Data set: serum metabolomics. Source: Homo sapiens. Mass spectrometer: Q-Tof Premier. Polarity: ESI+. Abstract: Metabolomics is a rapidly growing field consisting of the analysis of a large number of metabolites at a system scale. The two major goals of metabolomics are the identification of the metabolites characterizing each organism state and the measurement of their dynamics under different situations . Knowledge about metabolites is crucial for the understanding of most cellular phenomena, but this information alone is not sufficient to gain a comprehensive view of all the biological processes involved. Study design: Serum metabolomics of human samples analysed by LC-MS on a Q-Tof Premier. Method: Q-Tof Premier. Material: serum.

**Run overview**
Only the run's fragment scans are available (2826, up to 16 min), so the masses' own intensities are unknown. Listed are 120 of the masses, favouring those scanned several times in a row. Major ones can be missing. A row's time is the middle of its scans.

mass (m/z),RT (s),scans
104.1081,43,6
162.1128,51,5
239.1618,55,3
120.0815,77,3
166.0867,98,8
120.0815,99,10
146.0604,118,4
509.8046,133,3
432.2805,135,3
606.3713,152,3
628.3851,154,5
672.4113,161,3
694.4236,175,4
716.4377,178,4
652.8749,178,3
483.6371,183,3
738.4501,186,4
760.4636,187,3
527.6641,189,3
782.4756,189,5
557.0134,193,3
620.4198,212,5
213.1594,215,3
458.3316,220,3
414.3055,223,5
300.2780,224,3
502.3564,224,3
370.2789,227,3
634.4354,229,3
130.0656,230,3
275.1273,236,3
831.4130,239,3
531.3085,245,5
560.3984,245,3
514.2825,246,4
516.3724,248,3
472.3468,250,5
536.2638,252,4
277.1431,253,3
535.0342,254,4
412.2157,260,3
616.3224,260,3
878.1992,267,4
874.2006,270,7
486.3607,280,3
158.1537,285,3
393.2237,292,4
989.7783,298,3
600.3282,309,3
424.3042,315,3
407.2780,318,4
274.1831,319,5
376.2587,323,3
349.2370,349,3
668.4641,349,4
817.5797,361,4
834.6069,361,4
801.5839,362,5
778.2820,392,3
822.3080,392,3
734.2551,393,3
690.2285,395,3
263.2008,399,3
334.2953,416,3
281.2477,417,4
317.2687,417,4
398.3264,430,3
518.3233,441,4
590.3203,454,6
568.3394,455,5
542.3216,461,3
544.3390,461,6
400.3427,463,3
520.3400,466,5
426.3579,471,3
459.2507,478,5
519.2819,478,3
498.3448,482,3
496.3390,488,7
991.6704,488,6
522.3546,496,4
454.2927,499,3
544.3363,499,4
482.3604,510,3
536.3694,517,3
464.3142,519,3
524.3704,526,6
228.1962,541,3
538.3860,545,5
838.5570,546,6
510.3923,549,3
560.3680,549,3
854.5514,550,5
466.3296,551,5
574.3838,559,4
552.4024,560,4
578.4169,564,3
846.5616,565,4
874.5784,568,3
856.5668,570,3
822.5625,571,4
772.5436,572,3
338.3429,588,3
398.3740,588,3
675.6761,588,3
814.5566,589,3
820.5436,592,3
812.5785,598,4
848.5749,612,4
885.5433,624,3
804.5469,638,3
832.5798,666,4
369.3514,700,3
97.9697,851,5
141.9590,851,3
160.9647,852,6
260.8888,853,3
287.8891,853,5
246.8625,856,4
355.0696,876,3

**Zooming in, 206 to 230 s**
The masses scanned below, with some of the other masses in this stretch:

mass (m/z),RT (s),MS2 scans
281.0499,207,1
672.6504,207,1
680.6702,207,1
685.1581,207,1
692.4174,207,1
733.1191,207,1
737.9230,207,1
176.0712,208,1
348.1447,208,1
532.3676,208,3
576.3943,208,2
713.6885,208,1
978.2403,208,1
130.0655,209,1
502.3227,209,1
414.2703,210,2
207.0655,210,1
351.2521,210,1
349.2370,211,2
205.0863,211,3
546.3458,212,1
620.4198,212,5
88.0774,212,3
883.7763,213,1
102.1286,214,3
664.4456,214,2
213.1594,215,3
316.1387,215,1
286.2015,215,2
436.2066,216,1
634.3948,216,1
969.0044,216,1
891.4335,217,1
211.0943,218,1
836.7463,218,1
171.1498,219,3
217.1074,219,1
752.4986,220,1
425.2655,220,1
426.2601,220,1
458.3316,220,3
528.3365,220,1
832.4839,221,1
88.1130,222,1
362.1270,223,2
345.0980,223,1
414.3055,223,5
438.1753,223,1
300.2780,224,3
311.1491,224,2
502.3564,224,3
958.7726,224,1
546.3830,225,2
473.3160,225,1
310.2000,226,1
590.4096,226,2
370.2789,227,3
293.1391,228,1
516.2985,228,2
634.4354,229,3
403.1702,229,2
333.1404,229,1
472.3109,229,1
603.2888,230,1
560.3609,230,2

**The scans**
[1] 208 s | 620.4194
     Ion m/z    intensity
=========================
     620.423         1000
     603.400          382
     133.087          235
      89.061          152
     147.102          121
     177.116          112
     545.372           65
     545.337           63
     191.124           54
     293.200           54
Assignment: Neutral losses: NH3 to 603.400. By mass alone: 89.061 C4H9O2+. Often a marker: 89.061 (polyethylene glycol unit); isomers are possible.

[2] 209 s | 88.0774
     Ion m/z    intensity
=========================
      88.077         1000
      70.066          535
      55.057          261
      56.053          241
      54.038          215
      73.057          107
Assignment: Neutral losses: H2O to 70.066. By mass alone: 70.066 C4H8N+. Often a marker: 70.066 (proline immonium); isomers are possible.

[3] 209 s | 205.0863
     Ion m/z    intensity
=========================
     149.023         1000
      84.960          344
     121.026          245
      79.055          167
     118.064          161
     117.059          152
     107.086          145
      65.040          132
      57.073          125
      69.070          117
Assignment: The ion is C12H13O3+. Class: Benzene and substituted derivatives.
Fragment ions:
149.023 C8H5O3+ (C4H8 lost)
107.086 C8H11+ (C4H2O3 lost)
79.055 C6H7+
69.070 C5H9+
65.040 C5H5+

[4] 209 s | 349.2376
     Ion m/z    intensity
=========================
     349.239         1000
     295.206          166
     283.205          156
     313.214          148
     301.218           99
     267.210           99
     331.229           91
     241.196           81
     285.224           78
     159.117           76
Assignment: Tentatively Alfadolone, CC12CC(=O)C3C(CCC4CC(O)CCC43C)C1CCC2C(=O)CO (C21H32O4, [M+H]+).
Ranked candidates for C21H32O4 [M+H]+:
Alfadolone, CC12CC(=O)C3C(CCC4CC(O)CCC43C)C1CCC2C(=O)CO, p=0.60
CC(=O)C1(O)CCC2C3CCC4CC(O)CCC4(C)C3C(=O)CC21C, p=0.07
CC12CCCCC1CCC1C2C2CC3(C(O)O2)C(C(=O)CO)CCC13, p=0.05
CC12CCC(O)CC1CCC1C2C(=O)CC2(C)C1CCC(=O)C2(C)O, p=0.04
not listed, p=0.24
Fragment ions:
349.239 precursor
331.229 C21H31O3+ (H2O lost)
301.218 C20H29O2+ (CH4O2 lost)
295.206 C21H27O+ (3 H2O lost)
285.224 C20H29O+ (CH2O2 + H2O lost)
283.205 C20H27O+
267.210 C20H27+
241.196 C18H25+
159.117 C12H15+

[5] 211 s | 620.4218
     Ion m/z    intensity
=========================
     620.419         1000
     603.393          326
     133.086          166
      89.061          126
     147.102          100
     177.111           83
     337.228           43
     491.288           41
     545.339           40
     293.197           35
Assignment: By mass alone: 89.061 C4H9O2+. Often a marker: 89.061 (polyethylene glycol unit); isomers are possible. Formula candidates: C34H58N3O7+, score 0.14.

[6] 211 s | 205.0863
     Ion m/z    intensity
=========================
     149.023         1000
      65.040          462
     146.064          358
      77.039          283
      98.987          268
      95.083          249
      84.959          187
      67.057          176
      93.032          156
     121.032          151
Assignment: Likely formula C12H12O3 ([M+H]+, ion C12H13O3+). Some main peaks are unassigned, so the spectrum may be mixed.

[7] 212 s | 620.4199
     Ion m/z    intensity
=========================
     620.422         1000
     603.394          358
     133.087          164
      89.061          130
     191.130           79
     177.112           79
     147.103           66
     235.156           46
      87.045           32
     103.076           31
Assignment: Neutral losses: NH3 to 603.394. By mass alone: 89.061 C4H9O2+, 87.045 C4H7O2+. Often a marker: 89.061 (polyethylene glycol unit); isomers are possible.

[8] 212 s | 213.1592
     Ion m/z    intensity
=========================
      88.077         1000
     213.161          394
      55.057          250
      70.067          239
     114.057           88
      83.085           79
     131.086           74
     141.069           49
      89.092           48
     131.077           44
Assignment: By mass alone: 88.077 C4H10NO+, 83.085 C6H11+. Formula candidates: C11H21N2O2+, score 0.34.

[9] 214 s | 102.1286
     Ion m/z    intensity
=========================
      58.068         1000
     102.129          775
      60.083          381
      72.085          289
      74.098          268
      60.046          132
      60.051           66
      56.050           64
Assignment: The ion is C6H16N+. Some main peaks are unassigned, so the spectrum may be mixed.

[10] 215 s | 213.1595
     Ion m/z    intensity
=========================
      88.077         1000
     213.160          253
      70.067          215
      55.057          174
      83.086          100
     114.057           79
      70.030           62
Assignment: Likely formula C11H20N2O2 ([M+H]+, ion C11H21N2O2+). Class: Oxazinanes.
Ranked candidates for C11H20N2O2 [M+H]+:
N-cyclohexylmorpholine-4-carboxamide, O=C(NC1CCCCC1)N1CCOCC1, p=0.21
not listed, p=0.79
Fragment ions:
213.160 precursor
88.077 C4H10NO+
83.086 C6H11+
70.067 C4H8N+
70.030 C3H4NO+

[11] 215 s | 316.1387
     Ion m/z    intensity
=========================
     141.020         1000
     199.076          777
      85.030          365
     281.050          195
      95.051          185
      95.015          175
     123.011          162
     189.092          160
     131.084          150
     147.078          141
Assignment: Likely formula C14H18O7 ([M+NH4]+, ion C14H22NO7+).

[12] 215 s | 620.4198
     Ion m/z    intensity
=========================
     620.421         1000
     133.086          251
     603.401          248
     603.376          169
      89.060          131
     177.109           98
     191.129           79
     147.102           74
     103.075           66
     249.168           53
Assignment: By mass alone: 89.060 C4H9O2+. Often a marker: 89.060 (polyethylene glycol unit); isomers are possible.

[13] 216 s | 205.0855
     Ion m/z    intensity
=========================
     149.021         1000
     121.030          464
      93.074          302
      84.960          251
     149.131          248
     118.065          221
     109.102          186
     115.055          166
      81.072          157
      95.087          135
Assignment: Best ion formula, uncertain: C12H13O3+. Some main peaks are unassigned, so the spectrum may be mixed.

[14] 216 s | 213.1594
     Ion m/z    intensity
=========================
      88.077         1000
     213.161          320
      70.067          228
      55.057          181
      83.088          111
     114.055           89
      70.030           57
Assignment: By mass alone: 88.077 C4H10NO+. Formula candidates: C11H21N2O2+, score 0.34.

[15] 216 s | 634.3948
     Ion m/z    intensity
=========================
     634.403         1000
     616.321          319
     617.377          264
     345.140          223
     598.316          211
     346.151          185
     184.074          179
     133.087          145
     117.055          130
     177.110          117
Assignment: By mass alone: 117.055 C5H9O3+.

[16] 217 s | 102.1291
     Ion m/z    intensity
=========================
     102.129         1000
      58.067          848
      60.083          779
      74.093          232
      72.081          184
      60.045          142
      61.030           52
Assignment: Neutral losses: C3H6 to 60.083. By mass alone: 72.081 C4H10N+.

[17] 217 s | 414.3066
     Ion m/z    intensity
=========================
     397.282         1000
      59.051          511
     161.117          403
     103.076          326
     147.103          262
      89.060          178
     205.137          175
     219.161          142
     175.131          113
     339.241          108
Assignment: Likely formula C19H40O8 ([M+NH4]+, ion C19H44NO8+). Class: Organooxygen compounds.
Fragment ions:
397.282 C19H41O8+ (NH3 lost)
339.241 C16H35O7+ (C3H9NO lost)
219.161 C11H23O4+
161.117 C8H17O3+
147.103 C7H15O3+
103.076 C5H11O2+
89.060 C4H9O2+

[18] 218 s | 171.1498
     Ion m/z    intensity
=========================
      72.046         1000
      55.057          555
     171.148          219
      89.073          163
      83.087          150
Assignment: The ion is C9H19N2O+. A better scan would help confirm this. Some main peaks are unassigned, so the spectrum may be mixed.

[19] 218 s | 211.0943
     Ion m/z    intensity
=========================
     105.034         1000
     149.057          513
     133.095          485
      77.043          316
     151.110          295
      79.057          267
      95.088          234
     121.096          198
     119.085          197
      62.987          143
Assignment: Best ion formula, uncertain: C11H15O4+. The call may need more than this one scan. Some main peaks are unassigned, so the spectrum may be mixed.

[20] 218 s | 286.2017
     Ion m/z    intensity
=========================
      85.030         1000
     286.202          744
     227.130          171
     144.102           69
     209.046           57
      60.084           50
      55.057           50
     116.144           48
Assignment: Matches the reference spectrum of CAR 8:1: C15H27NO4, ion [M+H]+.
Fragment ions:
286.202 precursor
227.130 C12H19O4+ (C3H9N lost)
144.102 C7H14NO2+

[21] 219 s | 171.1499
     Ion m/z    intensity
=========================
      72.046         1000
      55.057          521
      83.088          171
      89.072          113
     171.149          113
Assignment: The ion is C9H19N2O+. A better scan would help confirm this. Some main peaks are unassigned, so the spectrum may be mixed.

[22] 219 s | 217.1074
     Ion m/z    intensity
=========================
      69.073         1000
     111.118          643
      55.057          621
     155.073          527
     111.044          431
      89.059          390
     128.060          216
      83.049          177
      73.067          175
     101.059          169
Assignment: By mass alone: 111.118 C8H15+, 89.059 C4H9O2+. Often a marker: 89.059 (polyethylene glycol unit); isomers are possible.

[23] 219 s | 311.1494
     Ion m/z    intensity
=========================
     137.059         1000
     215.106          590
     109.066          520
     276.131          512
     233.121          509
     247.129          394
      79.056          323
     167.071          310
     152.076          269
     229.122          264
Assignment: Best ion formula, uncertain: C16H23O6+.

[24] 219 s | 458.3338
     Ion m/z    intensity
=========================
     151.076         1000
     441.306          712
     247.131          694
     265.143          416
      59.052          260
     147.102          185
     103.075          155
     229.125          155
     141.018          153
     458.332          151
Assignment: Unknown.

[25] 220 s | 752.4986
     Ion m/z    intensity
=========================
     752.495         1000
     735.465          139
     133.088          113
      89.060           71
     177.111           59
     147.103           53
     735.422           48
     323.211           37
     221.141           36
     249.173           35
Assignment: By mass alone: 89.060 C4H9O2+. Often a marker: 89.060 (polyethylene glycol unit); isomers are possible.

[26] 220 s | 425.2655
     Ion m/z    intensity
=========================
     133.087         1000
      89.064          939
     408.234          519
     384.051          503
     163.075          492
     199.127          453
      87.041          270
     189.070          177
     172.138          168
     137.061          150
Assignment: Best ion formula, uncertain: C20H42O7P+.

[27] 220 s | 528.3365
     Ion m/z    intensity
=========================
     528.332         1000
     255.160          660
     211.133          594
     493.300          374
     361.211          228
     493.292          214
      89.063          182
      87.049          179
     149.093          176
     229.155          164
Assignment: Neutral losses: H2O + NH3 to 493.300.

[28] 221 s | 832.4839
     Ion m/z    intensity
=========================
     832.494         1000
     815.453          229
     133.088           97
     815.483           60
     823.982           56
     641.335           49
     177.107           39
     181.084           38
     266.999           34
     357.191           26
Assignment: No confident match or formula.

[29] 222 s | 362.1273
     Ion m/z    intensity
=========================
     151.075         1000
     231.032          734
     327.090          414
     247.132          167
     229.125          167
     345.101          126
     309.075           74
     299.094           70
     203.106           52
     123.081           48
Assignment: Neutral losses: NH3 to 345.101, H2O + NH3 to 327.090.

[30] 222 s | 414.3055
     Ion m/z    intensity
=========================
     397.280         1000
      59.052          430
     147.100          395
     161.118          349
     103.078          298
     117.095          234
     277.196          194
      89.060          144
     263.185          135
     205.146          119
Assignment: Neutral losses: NH3 to 397.280. By mass alone: 89.060 C4H9O2+.

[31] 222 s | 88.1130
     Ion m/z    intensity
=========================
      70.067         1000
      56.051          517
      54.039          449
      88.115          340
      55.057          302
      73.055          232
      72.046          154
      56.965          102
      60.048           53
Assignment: Unassigned.

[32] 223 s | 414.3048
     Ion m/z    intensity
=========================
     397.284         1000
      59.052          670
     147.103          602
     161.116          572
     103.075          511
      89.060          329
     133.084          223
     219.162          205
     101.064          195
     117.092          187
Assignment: By mass alone: 117.092 C6H13O2+, 89.060 C4H9O2+. Often a marker: 89.060 (polyethylene glycol unit); isomers are possible.

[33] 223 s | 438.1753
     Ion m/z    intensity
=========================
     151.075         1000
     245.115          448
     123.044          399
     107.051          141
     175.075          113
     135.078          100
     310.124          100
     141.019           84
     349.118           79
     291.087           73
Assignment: Likely formula C21H24O9 ([M+NH4]+, ion C21H28NO9+).
Fragment ions:
291.087 C15H15O6+
175.075 C11H11O2+
151.075 C9H11O2+
141.019 C6H5O4+
123.044 C7H7O2+

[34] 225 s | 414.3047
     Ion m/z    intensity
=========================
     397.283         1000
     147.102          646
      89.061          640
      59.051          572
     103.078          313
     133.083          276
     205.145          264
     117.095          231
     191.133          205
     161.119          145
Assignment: The ion is C19H44NO8+. Class: Organooxygen compounds.
Fragment ions:
397.283 C19H41O8+ (NH3 lost)
205.145 C10H21O4+
161.119 C8H17O3+
147.102 C7H15O3+
89.061 C4H9O2+
59.051 C3H7O+

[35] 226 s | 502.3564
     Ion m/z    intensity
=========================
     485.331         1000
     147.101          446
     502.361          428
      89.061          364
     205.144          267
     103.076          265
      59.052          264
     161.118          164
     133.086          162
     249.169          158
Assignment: Likely formula C23H48O10 ([M+NH4]+, ion C23H52NO10+).
Ranked candidates for C23H48O10 [M+NH4]+:
CCCCOCCOCCOCCOCCOCCOCCOCCOCCOCCOC, p=0.20
not listed, p=0.80
Fragment ions:
502.361 precursor
485.331 C23H49O10+ (NH3 lost)
249.169 C12H25O5+
205.144 C10H21O4+
161.118 C8H17O3+
133.086 C6H13O3+
103.076 C5H11O2+
89.061 C4H9O2+

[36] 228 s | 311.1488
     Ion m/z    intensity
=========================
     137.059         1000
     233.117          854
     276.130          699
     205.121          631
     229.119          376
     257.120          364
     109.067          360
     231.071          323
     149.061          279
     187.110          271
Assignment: Likely formula C16H22O6 ([M+H]+, ion C16H23O6+).
Fragment ions:
257.120 C16H17O3+ (3 H2O lost)
233.117 C14H17O3+ (C2H6O3 lost)
149.061 C9H9O2+
137.059 C8H9O2+
109.067 C7H9O+

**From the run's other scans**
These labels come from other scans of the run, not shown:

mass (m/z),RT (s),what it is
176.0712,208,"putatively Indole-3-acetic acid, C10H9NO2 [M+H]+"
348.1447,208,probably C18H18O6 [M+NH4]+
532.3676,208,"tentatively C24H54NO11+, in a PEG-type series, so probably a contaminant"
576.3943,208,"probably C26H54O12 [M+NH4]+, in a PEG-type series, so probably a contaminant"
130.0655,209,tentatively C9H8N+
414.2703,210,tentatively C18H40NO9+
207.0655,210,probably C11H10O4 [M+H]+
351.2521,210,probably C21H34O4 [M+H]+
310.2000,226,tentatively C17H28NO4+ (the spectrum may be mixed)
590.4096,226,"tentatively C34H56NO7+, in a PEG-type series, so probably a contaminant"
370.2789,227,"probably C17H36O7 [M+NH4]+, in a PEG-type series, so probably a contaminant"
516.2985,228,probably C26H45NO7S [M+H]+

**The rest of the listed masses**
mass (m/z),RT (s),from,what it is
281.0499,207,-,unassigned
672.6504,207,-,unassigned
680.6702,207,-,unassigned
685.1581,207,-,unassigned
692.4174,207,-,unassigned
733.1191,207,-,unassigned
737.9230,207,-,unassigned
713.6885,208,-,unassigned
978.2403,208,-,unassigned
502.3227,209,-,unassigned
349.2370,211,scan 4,"tentatively Alfadolone, C21H32O4 [M+H]+"
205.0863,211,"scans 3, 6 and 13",probably C12H12O3 [M+H]+ (the spectrum may be mixed)
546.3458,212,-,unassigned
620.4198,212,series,"probably a PEG-type polymer or detergent, one of a series 44.026 Da apart in neutral mass"
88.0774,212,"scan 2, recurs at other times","unassigned (perhaps background, or a peak's tail)"
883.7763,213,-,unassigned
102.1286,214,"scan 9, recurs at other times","probably C6H16N+ (the spectrum may be mixed) (perhaps background, or a peak's tail)"
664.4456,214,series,"probably a PEG-type polymer or detergent, one of a series 44.026 Da apart in neutral mass"
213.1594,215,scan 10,probably C11H20N2O2 [M+H]+
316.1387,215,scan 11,probably C14H18O7 [M+NH4]+
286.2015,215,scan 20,"putatively CAR 8:1, C15H27NO4 [M+H]+"
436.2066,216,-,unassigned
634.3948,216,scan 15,unassigned
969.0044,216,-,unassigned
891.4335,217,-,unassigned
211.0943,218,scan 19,tentatively C11H15O4+ (the spectrum may be mixed)
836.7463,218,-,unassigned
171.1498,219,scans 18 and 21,probably C9H19N2O+ (the spectrum may be mixed)
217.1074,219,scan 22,unassigned
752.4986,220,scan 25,unassigned
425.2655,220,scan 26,tentatively C20H42O7P+
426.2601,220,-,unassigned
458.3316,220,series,"probably a PEG-type polymer or detergent, one of a series 44.026 Da apart in neutral mass"
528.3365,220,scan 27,unassigned
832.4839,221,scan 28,unassigned
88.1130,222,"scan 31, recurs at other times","unassigned (perhaps background, or a peak's tail)"
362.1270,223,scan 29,unassigned
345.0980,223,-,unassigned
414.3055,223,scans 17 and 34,"probably C19H40O8 [M+NH4]+, in a PEG-type series, so probably a contaminant"
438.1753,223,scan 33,probably C21H24O9 [M+NH4]+
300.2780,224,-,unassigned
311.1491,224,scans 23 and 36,probably C16H22O6 [M+H]+
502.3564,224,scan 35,"probably C23H48O10 [M+NH4]+, in a PEG-type series, so probably a contaminant"
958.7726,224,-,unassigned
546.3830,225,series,"probably a PEG-type polymer or detergent, one of a series 44.026 Da apart in neutral mass"
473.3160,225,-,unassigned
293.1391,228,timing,probably [M+H-H2O]+ of the molecule that gives 311.1491 (C16H22O6)
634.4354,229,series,"probably a PEG-type polymer or detergent, one of a series 44.026 Da apart in neutral mass"
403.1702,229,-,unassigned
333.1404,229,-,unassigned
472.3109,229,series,"probably a PEG-type polymer or detergent, one of a series 44.026 Da apart in neutral mass"
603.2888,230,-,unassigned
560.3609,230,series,"probably a PEG-type polymer or detergent, one of a series 44.026 Da apart in neutral mass"

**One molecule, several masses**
- At 224 s, 2 masses probably come from one molecule, C16H22O6: 311.1491 [M+H]+ and 293.1391 [M+H-H2O]+.